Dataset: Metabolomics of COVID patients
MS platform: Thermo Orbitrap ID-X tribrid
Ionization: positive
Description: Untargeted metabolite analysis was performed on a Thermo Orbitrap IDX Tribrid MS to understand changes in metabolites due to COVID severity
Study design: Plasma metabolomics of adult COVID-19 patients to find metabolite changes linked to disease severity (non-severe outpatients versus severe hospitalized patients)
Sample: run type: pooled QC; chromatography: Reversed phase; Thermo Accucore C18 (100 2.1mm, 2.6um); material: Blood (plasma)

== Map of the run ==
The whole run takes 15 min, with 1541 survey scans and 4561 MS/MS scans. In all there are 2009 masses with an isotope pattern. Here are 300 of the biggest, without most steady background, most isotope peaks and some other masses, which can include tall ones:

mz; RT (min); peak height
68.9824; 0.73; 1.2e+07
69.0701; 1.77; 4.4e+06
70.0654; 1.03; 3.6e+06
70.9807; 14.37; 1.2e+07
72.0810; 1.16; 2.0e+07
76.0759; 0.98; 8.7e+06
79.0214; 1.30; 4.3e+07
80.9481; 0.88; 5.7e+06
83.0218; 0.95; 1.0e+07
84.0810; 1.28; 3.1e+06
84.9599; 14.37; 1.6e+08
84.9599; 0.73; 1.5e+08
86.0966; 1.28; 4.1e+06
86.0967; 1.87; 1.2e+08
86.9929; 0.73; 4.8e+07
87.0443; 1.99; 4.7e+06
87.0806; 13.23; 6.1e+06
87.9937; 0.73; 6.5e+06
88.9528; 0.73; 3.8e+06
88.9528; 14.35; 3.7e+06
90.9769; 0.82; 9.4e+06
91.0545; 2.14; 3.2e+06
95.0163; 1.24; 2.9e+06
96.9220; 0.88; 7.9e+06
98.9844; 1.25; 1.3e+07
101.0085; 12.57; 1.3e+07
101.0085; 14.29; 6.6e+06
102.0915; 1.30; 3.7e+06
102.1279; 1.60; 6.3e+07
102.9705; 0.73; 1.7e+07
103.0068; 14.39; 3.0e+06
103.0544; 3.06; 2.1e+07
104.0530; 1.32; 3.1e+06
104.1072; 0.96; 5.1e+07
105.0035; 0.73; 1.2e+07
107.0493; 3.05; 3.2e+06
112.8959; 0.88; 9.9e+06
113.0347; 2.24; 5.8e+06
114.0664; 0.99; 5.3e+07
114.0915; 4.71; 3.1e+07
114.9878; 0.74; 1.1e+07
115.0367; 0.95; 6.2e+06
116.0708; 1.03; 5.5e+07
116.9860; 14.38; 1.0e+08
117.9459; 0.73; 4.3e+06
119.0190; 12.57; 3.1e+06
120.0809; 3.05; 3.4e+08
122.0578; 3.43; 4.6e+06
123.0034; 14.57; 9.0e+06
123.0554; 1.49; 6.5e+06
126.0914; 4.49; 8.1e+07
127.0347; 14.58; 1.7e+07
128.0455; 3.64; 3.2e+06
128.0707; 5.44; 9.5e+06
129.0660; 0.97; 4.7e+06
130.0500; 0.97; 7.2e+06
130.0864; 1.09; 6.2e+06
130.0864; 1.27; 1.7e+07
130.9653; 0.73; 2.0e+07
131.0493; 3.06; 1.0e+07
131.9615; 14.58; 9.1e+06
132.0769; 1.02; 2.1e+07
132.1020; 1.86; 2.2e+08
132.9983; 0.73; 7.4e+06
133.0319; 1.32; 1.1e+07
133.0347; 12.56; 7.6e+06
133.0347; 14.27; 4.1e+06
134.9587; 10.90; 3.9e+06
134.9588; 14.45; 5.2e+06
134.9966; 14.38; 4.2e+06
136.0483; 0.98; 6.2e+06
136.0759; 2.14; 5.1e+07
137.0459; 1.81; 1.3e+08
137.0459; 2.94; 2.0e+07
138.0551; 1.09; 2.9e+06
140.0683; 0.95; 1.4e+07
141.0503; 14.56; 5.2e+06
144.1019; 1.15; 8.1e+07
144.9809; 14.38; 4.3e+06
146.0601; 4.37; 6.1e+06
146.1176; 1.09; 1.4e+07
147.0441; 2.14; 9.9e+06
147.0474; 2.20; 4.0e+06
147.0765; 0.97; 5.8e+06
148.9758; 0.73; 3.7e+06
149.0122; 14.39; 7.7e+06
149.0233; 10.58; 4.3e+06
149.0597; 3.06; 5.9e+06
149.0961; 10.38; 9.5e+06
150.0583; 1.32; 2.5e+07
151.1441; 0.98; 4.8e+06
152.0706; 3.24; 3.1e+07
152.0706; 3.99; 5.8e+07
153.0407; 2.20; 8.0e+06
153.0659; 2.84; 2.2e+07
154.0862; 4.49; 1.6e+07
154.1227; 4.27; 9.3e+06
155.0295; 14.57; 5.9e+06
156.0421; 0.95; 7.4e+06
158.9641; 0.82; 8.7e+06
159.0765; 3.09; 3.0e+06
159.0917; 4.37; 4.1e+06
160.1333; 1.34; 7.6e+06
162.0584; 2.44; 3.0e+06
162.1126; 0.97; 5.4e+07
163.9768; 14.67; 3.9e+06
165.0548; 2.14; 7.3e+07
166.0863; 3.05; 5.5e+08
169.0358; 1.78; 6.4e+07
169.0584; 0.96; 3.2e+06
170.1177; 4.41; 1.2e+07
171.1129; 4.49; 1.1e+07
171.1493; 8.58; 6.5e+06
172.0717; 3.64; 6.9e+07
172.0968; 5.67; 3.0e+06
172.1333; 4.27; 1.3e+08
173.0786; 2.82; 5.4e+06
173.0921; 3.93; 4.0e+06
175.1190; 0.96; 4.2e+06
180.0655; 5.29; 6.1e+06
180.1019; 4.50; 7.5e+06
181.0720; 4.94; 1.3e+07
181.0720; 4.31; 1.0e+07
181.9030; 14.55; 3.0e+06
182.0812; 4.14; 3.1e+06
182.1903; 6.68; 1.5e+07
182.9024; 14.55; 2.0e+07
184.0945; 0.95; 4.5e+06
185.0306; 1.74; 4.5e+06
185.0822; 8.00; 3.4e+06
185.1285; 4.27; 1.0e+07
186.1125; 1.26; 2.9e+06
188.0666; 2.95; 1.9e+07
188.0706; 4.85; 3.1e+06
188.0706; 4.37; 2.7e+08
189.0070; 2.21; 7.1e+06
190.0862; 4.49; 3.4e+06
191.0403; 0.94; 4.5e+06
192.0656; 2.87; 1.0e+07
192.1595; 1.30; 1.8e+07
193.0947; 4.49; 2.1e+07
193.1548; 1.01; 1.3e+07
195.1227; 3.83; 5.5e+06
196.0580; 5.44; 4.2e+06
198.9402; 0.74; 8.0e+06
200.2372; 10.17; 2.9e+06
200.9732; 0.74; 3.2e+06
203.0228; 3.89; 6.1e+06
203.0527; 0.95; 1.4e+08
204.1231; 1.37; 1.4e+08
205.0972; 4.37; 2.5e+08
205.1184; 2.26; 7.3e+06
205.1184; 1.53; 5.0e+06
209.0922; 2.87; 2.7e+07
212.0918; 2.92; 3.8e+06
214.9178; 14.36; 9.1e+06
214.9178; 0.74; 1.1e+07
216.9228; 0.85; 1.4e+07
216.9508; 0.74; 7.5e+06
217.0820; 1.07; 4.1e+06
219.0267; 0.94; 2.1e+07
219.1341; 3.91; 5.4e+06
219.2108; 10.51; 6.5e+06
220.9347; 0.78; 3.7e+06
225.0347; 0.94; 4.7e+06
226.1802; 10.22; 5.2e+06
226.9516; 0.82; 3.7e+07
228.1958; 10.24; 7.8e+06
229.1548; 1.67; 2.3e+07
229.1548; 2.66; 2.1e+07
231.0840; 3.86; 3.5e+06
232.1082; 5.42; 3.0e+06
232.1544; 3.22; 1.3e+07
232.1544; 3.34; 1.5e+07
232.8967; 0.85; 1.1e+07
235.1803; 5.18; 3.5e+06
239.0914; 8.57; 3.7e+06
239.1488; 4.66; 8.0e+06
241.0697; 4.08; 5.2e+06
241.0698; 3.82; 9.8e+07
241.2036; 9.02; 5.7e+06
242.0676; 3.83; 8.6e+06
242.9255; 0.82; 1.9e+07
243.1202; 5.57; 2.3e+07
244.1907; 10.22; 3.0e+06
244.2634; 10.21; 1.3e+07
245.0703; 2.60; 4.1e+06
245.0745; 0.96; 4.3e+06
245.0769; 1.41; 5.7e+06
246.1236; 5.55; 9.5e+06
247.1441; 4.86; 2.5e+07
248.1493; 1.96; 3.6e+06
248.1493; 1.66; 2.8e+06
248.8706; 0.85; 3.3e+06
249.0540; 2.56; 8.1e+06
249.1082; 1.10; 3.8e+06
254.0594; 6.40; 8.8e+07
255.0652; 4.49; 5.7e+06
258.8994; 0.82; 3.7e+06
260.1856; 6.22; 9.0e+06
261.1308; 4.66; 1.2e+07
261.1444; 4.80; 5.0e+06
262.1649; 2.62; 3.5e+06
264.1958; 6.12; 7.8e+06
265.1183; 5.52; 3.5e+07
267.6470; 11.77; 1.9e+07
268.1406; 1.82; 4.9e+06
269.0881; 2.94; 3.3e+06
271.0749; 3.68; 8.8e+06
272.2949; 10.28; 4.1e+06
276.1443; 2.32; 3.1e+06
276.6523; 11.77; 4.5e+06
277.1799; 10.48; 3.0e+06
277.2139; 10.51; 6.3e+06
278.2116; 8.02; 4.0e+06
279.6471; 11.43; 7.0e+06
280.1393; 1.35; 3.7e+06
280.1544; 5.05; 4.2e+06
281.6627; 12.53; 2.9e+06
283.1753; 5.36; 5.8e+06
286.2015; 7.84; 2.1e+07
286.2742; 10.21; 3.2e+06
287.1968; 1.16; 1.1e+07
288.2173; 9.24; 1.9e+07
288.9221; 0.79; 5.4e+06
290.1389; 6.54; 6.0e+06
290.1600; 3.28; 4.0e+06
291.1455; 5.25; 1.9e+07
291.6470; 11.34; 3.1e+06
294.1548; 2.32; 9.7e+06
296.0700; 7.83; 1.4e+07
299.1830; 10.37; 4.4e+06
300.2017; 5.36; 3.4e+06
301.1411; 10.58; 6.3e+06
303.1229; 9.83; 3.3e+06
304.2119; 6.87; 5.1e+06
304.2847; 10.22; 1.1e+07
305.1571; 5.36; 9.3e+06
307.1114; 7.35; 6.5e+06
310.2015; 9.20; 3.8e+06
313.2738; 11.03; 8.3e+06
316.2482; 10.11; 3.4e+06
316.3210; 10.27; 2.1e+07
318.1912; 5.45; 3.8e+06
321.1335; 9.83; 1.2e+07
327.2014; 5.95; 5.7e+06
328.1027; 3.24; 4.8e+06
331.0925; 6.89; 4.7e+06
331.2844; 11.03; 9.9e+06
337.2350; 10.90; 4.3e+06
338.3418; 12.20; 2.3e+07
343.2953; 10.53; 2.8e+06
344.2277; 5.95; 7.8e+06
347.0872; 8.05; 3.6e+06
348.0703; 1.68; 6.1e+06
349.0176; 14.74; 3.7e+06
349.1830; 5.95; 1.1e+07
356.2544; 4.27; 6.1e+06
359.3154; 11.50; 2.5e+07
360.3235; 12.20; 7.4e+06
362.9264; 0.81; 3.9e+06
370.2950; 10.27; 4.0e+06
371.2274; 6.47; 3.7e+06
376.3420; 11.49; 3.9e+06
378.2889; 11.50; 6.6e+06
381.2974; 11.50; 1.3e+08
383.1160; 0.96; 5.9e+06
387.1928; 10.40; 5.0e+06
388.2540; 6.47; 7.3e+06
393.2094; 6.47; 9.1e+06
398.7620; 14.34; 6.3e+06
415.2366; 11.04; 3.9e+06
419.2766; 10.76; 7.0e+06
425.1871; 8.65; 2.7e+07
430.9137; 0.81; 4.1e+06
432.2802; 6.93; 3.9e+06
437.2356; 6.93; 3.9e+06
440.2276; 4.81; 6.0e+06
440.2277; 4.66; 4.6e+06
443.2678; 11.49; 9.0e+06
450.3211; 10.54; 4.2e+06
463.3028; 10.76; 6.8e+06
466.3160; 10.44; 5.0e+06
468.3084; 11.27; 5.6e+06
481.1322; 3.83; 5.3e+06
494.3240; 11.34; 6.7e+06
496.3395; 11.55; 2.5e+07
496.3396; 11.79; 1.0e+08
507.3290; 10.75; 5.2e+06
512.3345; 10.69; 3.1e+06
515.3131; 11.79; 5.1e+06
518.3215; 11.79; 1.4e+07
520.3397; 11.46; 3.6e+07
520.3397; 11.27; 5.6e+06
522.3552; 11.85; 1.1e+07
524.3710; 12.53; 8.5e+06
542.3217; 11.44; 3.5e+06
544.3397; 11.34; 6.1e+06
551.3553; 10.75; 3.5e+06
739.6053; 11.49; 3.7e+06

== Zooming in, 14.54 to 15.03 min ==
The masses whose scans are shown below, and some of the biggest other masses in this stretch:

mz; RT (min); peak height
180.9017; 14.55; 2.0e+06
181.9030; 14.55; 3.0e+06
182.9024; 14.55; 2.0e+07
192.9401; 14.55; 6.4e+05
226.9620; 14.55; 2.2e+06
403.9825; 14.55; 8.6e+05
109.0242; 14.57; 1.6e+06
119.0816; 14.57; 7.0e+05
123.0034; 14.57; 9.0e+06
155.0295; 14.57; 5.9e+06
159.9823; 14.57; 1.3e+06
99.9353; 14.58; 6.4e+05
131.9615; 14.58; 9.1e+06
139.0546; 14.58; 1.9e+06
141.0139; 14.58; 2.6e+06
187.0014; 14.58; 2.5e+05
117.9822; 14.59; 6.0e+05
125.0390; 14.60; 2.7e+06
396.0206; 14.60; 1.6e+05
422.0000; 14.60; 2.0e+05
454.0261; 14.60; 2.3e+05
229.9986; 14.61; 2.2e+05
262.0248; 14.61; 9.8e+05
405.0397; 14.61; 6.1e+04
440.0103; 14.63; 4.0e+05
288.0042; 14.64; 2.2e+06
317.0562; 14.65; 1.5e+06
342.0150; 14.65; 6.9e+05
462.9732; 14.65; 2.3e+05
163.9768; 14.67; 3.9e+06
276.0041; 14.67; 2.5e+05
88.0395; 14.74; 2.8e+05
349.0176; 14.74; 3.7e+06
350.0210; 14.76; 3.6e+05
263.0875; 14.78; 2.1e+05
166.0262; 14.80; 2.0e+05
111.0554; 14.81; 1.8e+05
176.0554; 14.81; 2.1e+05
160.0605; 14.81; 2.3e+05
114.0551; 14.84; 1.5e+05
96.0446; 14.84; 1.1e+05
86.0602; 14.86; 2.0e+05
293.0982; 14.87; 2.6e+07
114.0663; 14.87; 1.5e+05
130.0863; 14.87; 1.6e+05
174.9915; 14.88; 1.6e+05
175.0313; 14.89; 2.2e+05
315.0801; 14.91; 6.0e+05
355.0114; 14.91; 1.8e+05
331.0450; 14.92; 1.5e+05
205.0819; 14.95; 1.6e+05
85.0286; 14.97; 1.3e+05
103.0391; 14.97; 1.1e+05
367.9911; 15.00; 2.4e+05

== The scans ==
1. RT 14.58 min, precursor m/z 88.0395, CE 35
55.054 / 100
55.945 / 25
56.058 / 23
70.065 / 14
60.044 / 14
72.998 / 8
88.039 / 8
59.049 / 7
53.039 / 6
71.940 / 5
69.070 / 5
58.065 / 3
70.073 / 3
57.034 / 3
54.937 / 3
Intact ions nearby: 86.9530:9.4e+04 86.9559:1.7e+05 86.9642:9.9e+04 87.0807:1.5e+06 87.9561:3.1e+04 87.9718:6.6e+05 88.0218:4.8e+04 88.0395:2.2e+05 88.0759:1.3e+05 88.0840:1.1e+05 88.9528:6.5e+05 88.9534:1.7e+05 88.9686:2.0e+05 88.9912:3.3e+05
The ion is C3H6NO2+. May be an in-source fragment. Much of the strong signal is not assigned to this ion. The spectrum may be mixed.

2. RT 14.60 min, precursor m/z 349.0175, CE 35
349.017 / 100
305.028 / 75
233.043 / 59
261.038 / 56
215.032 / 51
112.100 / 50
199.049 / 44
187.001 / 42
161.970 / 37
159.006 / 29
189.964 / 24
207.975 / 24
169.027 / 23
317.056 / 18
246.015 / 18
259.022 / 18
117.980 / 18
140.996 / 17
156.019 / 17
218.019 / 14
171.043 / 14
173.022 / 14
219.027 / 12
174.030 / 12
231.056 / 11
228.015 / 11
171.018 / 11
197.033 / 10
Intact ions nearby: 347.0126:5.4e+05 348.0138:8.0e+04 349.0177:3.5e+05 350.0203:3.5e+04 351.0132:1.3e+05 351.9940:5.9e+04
Losses from the precursor: CO2 to 305.028.

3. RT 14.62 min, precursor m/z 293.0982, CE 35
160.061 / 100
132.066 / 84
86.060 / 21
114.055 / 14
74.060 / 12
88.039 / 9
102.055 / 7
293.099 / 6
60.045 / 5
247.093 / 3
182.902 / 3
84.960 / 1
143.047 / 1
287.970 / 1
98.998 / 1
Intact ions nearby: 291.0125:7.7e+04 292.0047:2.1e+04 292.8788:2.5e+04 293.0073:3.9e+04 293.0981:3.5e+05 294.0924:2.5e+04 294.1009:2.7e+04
Neutral formula C10H16N2O8 ([M+H]+); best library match EDTA, SMILES O=C(O)CN(CCN(CC(=O)O)CC(=O)O)CC(=O)O.
Annotated peaks: m/z 60.045 C2H6NO+; m/z 74.060 C3H8NO+; m/z 86.060 C4H8NO+; m/z 88.039 C3H6NO2+; m/z 102.055 C4H8NO2+; m/z 114.055 C5H8NO2+; m/z 132.066 C5H10NO3+; m/z 160.061 C6H10NO4+ (*CCN(CC(=O)O)CC(=O)O); m/z 247.093 C9H15N2O6+ (CH2O2 lost); m/z 293.099 precursor

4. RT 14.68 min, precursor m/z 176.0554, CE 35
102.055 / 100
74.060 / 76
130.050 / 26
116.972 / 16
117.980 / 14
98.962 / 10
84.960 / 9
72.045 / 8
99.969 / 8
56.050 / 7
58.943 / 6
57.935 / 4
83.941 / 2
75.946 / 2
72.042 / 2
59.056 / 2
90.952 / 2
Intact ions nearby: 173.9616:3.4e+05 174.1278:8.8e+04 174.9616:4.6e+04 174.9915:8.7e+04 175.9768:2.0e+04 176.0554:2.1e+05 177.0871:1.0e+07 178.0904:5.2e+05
Ion C6H10NO5+, likely [M+H]+ of C6H9NO5; structure open. Class: Carboxylic acids and derivatives.
Annotated peaks: m/z 56.050 C3H6N+; m/z 72.045 C3H6NO+; m/z 74.060 C3H8NO+; m/z 102.055 C4H8NO2+ (C2H2O3 lost); m/z 130.050 C5H8NO3+ (CH2O2 lost)

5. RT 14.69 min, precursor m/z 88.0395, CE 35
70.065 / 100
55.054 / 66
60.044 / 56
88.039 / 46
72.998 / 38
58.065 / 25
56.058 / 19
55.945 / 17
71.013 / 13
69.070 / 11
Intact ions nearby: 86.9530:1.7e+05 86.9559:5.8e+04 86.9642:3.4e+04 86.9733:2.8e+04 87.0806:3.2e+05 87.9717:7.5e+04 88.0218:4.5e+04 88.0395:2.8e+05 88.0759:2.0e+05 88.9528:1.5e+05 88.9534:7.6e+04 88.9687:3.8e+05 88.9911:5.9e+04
The ion is C3H6NO2+. May be an in-source fragment. The spectrum may be mixed.

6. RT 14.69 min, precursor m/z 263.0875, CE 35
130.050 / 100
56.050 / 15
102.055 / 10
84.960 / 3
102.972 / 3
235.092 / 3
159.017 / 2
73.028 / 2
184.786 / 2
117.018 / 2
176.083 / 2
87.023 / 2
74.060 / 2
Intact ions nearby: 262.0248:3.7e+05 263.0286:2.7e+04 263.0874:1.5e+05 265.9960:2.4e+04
Ion C9H15N2O7+, likely [M+H]+ of C9H14N2O7; structure open.
Candidates for C9H14N2O7 [M+H]+, with the chance of each: O=CN(CCN(CC(=O)O)CC(=O)O)CC(=O)O (in silico) 0.21; not listed 0.79
Annotated peaks: m/z 56.050 C3H6N+; m/z 102.055 C4H8NO2+; m/z 130.050 C5H8NO3+

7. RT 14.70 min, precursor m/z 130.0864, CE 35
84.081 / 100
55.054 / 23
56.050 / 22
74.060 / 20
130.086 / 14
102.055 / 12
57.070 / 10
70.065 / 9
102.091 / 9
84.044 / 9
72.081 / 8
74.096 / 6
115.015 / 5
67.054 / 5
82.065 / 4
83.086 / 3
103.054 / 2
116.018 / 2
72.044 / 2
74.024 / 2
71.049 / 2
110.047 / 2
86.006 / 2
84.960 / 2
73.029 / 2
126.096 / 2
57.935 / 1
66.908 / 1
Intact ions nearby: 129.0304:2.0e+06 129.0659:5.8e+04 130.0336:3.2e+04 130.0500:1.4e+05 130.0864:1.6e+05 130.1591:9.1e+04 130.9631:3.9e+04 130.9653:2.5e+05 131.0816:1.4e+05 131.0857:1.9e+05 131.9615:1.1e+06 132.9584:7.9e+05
The ion is C6H12NO2+.
Annotated peaks: m/z 55.054 C4H7+ (C2H5NO2 lost); m/z 56.050 C3H6N+ (C3H6O2 lost); m/z 57.070 C4H9+ (C2H3NO2 lost); m/z 67.054 C5H7+ (CH5NO2 lost); m/z 70.065 C4H8N+ (C2H4O2 lost); m/z 72.081 C4H10N+ (C2H2O2 lost); m/z 74.060 C3H8NO+ (C3H4O lost); m/z 74.096 C4H12N+ (C2O2 lost); m/z 82.065 C5H8N+ (CH4O2 lost); m/z 84.044 C4H6NO+ (C2H6O lost); m/z 84.081 C5H10N+ (CH2O2 lost); m/z 102.055 C4H8NO2+ (C2H4 lost); m/z 102.091 C5H12NO+ (CO lost); m/z 130.086 precursor

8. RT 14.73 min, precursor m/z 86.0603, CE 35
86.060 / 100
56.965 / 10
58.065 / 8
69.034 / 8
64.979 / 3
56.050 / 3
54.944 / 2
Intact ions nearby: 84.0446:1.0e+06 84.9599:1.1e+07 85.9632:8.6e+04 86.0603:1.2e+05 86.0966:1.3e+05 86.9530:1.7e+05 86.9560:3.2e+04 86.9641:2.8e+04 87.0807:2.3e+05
The ion is C4H8NO+. May be an in-source fragment. The spectrum may be mixed.
Annotated peaks: m/z 56.050 C3H6N+ (CH2O lost); m/z 58.065 C3H8N+ (CO lost); m/z 69.034 C4H5O+ (NH3 lost); m/z 86.060 precursor

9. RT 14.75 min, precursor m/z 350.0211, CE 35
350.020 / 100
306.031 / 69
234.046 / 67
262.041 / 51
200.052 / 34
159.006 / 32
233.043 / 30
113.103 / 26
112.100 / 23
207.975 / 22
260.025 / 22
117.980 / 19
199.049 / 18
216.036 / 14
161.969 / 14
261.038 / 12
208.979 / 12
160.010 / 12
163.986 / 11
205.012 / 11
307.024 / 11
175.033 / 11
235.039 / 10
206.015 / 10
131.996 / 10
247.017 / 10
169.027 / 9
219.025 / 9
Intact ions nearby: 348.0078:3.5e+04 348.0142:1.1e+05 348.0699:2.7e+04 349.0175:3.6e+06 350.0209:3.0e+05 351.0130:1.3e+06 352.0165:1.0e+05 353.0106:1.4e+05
Losses from the precursor: CO2 to 306.031. Candidate ion formulas, none certain: C11H13ClN3O6S+, score 0.11.

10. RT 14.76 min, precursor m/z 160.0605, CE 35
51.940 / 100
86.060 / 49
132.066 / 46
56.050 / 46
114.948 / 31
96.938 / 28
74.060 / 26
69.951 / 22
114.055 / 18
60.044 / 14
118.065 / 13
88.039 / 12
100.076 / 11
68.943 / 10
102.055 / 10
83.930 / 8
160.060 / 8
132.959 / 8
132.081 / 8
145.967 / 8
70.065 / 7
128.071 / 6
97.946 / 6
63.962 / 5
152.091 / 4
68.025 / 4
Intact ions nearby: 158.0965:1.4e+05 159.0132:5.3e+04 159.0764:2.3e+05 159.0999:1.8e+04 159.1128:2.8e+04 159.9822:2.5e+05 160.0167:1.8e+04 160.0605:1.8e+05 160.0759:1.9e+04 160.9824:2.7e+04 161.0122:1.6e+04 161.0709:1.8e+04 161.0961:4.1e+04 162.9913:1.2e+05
Best ion formula, uncertain: C6H10NO4+. May be an in-source fragment. The spectrum may be mixed.
Annotated peaks: m/z 56.050 C3H6N+; m/z 60.044 C2H6NO+; m/z 70.065 C4H8N+ (C2H2O4 lost); m/z 74.060 C3H8NO+ (C3H2O3 lost); m/z 86.060 C4H8NO+ (C2H2O3 lost); m/z 88.039 C3H6NO2+ (C3H4O2 lost); m/z 102.055 C4H8NO2+ (C2H2O2 lost); m/z 114.055 C5H8NO2+ (CH2O2 lost); m/z 132.066 C5H10NO3+ (CO lost); m/z 160.060 precursor

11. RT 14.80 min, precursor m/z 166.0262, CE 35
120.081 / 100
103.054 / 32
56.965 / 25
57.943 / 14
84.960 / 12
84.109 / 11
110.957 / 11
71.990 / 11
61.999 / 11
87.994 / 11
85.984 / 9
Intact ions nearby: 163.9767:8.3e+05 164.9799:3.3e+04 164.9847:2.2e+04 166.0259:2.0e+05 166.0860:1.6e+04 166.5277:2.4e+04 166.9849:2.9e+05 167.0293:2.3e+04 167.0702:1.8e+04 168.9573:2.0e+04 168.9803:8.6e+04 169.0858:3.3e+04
No annotation.

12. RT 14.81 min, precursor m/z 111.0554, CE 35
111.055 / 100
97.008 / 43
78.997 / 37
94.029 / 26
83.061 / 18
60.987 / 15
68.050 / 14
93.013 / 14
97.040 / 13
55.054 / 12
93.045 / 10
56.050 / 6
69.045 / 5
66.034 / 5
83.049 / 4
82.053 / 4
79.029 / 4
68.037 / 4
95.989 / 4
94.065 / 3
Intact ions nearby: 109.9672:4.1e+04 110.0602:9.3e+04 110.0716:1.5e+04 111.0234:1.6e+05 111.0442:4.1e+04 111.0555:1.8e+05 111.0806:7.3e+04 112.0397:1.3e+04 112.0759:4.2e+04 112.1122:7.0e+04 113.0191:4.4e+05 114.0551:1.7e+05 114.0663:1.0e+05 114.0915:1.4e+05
Ion C5H7N2O+, likely [M+H]+ of C5H6N2O; structure open. The spectrum may be mixed.

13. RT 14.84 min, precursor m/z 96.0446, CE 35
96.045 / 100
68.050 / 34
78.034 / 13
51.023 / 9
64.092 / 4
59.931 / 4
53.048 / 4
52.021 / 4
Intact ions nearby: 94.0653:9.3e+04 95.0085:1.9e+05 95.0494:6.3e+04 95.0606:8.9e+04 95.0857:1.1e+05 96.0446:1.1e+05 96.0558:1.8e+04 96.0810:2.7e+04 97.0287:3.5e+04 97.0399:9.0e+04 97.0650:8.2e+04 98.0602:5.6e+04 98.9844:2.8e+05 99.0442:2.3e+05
Ion C5H6NO+, likely [M+H]+ of C5H5NO; structure open.
Candidates for C5H5NO [M+H]+, with the chance of each: 3-hydroxypyridine, Oc1cccnc1 0.30; 2-Pyridone, O=c1cccc[nH]1 0.11; 4-Pyridinol, O=c1cc[nH]cc1 0.10; not listed 0.49
Annotated peaks: m/z 51.023 C4H3+ (CH3NO lost); m/z 68.050 C4H6N+ (CO lost); m/z 78.034 C5H4N+ (H2O lost); m/z 96.045 precursor

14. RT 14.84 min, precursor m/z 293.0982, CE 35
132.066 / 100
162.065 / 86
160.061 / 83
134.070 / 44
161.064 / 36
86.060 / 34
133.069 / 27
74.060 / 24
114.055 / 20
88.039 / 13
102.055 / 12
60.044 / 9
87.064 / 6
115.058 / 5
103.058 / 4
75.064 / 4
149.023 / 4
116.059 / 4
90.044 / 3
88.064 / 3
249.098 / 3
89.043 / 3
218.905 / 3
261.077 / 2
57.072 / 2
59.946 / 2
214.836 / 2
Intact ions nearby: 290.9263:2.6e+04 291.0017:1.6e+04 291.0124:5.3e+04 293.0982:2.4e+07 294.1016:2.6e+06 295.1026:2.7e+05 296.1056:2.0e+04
Likely EDTA, O=C(O)CN(CCN(CC(=O)O)CC(=O)O)CC(=O)O (C10H16N2O8, [M+H]+).
Candidates for C10H16N2O8 [M+H]+, with the chance of each: EDTA, O=C(O)CN(CCN(CC(=O)O)CC(=O)O)CC(=O)O 0.77; CC(N(CC(=O)O)CC(=O)O)N(CC(=O)O)CC(=O)O 0.03; not listed 0.20
Annotated peaks: m/z 60.044 C2H6NO+; m/z 74.060 C3H8NO+; m/z 86.060 C4H8NO+; m/z 88.039 C3H6NO2+; m/z 102.055 C4H8NO2+; m/z 114.055 C5H8NO2+; m/z 132.066 C5H10NO3+; m/z 149.023 C8H5O3+; m/z 160.061 C6H10NO4+ (*CCN(CC(=O)O)CC(=O)O)

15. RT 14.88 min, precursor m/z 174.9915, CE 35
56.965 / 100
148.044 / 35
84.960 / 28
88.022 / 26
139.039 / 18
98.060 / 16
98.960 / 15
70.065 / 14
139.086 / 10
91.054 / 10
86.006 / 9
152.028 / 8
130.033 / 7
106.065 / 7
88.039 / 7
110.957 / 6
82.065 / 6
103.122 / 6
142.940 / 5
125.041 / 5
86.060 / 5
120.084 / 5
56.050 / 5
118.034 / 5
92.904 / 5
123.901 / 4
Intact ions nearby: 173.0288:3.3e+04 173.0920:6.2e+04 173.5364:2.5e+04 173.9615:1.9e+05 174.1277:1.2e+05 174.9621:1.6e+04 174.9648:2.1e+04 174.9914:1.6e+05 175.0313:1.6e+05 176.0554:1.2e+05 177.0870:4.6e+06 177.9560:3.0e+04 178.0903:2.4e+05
Reads as calcium adduct ion (CaC4H7O5+). The spectrum may be mixed.

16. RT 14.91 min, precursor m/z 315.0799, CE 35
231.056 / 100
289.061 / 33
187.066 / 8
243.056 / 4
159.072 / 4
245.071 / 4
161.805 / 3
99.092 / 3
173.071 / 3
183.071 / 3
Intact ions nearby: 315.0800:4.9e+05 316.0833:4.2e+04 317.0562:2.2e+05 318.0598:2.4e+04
Best ion formula, uncertain: C10H16N2NaO8+. A better scan would help confirm this. Much of the strong signal is not assigned to this ion.

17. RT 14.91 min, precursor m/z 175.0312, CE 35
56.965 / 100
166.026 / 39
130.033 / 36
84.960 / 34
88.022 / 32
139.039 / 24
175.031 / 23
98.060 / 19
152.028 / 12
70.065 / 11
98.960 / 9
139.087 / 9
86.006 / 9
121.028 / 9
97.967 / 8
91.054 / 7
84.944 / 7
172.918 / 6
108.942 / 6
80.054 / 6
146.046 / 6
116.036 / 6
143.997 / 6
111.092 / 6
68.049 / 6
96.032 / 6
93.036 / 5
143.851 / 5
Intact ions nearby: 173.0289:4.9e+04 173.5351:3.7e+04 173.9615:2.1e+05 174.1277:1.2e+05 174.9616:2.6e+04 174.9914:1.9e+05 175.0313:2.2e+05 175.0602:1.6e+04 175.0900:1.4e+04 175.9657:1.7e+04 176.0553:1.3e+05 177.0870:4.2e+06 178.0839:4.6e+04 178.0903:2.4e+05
Small ions: 98.060 C5H8NO+. The spectrum may be mixed.

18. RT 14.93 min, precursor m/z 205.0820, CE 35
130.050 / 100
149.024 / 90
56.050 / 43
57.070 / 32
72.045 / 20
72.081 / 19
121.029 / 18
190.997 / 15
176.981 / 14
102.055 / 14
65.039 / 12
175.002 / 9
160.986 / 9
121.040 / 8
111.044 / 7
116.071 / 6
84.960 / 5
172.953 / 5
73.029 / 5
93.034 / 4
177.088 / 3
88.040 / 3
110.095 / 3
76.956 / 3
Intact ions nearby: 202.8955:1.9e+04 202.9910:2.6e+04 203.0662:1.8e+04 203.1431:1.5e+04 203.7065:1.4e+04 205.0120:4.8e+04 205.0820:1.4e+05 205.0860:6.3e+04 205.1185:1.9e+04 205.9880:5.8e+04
Ion C7H13N2O5+, likely [M+H]+ of C7H12N2O5; structure open.
Candidates for C7H12N2O5 [M+H]+, with the chance of each: O=CN(CCNCC(=O)O)CC(=O)O (in silico) 0.18; glycyl-glutamate, NCC(=O)NC(CCC(=O)O)C(=O)O 0.04; not listed 0.78
Annotated peaks: m/z 56.050 C3H6N+; m/z 57.070 C4H9+; m/z 65.039 C5H5+; m/z 72.045 C3H6NO+; m/z 72.081 C4H10N+; m/z 73.029 C3H5O2+; m/z 93.034 C6H5O+; m/z 102.055 C4H8NO2+; m/z 111.044 C6H7O2+ (CH6N2O3 lost); m/z 116.071 C5H10NO2+ (C2H3NO3 lost); m/z 121.040 C6H5N2O+; m/z 130.050 C5H8NO3+ (C2H5NO2 lost)

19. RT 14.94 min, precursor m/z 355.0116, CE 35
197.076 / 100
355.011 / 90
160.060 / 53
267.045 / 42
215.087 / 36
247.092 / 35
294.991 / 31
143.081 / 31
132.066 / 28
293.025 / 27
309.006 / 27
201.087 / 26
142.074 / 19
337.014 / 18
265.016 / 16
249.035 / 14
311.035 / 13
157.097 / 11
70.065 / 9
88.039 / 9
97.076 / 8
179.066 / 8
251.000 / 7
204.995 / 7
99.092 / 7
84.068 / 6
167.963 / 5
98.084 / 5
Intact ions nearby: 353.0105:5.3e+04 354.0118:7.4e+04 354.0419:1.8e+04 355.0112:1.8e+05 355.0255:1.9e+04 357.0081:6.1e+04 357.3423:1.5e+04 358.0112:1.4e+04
Losses from the precursor: CH2O2 to 309.006, C2H4O2 to 294.991. Small ions: 143.081 C6H11N2O2+, 132.066 C5H10NO3+, 99.092 C5H11N2+, 97.076 C5H9N2+, 88.039 C3H6NO2+, 70.065 C4H8N+.

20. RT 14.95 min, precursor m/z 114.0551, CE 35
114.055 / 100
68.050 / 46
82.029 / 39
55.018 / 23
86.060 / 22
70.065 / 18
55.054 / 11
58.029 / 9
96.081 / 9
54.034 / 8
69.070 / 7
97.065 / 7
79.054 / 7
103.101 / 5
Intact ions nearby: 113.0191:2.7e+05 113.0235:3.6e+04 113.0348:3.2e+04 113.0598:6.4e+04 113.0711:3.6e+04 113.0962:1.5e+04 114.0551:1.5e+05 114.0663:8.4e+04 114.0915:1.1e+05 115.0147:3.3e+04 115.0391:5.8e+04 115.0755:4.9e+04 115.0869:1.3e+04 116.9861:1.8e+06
Ion C5H8NO2+, likely [M+H]+ of C5H7NO2; structure open. The spectrum may be mixed.
Annotated peaks: m/z 54.034 C3H4N+ (C2H4O2 lost); m/z 55.018 C3H3O+ (C2H5NO lost); m/z 55.054 C4H7+ (CHNO2 lost); m/z 58.029 C2H4NO+ (C3H4O lost); m/z 68.050 C4H6N+ (CH2O2 lost); m/z 70.065 C4H8N+ (CO2 lost); m/z 82.029 C4H4NO+ (CH4O lost); m/z 86.060 C4H8NO+ (CO lost); m/z 114.055 precursor

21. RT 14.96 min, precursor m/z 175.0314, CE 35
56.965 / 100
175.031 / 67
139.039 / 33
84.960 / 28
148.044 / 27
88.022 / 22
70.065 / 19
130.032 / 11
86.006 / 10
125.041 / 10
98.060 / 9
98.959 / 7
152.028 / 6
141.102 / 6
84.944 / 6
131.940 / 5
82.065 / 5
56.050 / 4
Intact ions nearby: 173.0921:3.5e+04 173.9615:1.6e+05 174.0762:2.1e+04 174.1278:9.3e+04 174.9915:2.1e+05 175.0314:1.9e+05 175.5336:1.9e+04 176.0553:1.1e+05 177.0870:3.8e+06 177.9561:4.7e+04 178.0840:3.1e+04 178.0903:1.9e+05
Small ions: 98.060 C5H8NO+. The spectrum may be mixed.

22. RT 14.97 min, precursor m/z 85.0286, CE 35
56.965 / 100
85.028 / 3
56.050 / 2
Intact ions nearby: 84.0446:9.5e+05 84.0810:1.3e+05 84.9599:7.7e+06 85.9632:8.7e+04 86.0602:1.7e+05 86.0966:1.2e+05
Best ion formula, uncertain: C4H5O2+. This ion alone may not settle the call. Much of the strong signal is not assigned to this ion. The spectrum may be mixed.

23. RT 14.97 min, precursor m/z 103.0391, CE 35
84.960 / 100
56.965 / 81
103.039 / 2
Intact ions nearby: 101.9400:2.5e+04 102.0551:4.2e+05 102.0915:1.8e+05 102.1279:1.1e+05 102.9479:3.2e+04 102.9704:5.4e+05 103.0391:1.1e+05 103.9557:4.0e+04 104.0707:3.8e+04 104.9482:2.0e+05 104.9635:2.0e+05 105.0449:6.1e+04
Ion C4H7O3+, likely [M+H]+ of C4H6O3; structure open. Much of the strong signal is not assigned to this ion. The spectrum may be mixed.

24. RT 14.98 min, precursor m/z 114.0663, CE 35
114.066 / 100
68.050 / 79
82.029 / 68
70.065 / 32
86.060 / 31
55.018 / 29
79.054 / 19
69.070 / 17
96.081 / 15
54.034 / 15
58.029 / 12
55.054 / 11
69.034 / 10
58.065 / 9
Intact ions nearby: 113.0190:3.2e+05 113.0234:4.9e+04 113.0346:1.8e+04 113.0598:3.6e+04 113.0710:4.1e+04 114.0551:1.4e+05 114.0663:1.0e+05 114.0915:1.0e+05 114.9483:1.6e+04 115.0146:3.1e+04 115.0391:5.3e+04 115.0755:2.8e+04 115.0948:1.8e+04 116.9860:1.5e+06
Ion C4H8N3O+, likely [M+H]+ of C4H7N3O; structure open. The spectrum may be mixed.

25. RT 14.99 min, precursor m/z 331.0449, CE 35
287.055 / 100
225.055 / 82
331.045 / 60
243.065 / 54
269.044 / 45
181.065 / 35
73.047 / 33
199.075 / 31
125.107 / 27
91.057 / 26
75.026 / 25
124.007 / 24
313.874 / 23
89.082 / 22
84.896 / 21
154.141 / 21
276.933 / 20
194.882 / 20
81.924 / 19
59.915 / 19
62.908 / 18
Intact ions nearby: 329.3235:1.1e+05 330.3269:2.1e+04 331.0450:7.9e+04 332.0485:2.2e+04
Best ion formula, uncertain: C16H11O8+.
Annotated peaks: m/z 181.065 C13H9O+; m/z 199.075 C13H11O2+; m/z 225.055 C14H9O3+; m/z 243.065 C14H11O4+ (C2O4 lost); m/z 269.044 C15H9O5+ (CH2O3 lost); m/z 287.055 C15H11O6+ (CO2 lost); m/z 331.045 precursor

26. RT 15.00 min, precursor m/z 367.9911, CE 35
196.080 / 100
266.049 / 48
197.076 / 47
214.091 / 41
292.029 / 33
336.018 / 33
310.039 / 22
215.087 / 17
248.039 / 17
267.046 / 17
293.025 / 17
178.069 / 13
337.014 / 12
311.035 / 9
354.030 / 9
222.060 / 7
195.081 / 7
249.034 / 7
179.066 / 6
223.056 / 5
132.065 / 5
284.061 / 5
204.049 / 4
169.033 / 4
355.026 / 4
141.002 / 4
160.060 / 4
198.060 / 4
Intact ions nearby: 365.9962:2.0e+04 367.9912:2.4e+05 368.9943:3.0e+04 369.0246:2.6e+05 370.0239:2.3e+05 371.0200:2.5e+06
Reads as iron adduct ion (FeC9H14NO11+). A better scan would help confirm this.

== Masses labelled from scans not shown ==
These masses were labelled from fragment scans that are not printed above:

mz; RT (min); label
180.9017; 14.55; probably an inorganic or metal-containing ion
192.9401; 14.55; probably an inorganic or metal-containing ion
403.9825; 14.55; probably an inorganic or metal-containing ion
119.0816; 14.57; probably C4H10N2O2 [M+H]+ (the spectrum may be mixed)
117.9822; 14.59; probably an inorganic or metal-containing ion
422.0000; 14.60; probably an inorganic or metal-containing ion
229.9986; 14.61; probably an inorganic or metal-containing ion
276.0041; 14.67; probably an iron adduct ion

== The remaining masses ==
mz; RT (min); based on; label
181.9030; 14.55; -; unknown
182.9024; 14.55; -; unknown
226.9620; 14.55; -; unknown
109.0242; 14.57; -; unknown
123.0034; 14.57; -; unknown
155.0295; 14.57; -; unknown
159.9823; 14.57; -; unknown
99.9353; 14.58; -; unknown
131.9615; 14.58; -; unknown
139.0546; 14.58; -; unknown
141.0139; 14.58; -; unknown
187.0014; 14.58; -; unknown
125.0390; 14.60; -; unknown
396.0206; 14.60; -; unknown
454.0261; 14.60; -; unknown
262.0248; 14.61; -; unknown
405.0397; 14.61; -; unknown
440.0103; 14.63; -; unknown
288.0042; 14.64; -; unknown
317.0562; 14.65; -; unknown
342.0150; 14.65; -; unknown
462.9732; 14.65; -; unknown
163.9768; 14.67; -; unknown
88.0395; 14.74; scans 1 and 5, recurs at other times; probably C3H6NO2+ (the spectrum may be mixed) (perhaps background, or a peak's tail)
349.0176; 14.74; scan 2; unknown
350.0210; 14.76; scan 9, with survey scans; probably an isotope peak of 349.0176
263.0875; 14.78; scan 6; probably C9H14N2O7 [M+H]+
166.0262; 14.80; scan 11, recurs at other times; unknown (perhaps background, or a peak's tail)
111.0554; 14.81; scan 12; probably C5H6N2O [M+H]+ (the spectrum may be mixed)
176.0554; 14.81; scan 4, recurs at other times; probably C6H9NO5 [M+H]+ (perhaps background, or a peak's tail)
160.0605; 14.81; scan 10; tentatively C6H10NO4+ (the spectrum may be mixed)
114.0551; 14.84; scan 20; probably C5H7NO2 [M+H]+ (the spectrum may be mixed)
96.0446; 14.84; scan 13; probably C5H5NO [M+H]+
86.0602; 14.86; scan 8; C4H8NO+ (the spectrum may be mixed)
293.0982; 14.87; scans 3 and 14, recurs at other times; putatively EDTA, C10H16N2O8 [M+H]+, usually a lab contaminant (perhaps background, or a peak's tail)
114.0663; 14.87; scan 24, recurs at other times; probably C4H7N3O [M+H]+ (the spectrum may be mixed) (perhaps background, or a peak's tail)
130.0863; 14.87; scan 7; C6H12NO2+
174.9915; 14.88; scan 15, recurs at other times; probably a calcium adduct ion (perhaps background, or a peak's tail)
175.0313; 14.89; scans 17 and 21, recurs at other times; unknown (perhaps background, or a peak's tail)
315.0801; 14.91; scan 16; tentatively C10H16N2NaO8+ (the spectrum may be mixed)
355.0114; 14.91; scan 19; unknown
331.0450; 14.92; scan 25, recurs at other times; tentatively C16H11O8+ (perhaps background, or a peak's tail)
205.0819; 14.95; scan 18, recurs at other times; probably C7H12N2O5 [M+H]+ (perhaps background, or a peak's tail)
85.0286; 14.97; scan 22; tentatively C4H5O2+ (the spectrum may be mixed)
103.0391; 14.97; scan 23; probably C4H6O3 [M+H]+ (the spectrum may be mixed)
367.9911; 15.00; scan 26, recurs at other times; probably an iron adduct ion (perhaps background, or a peak's tail)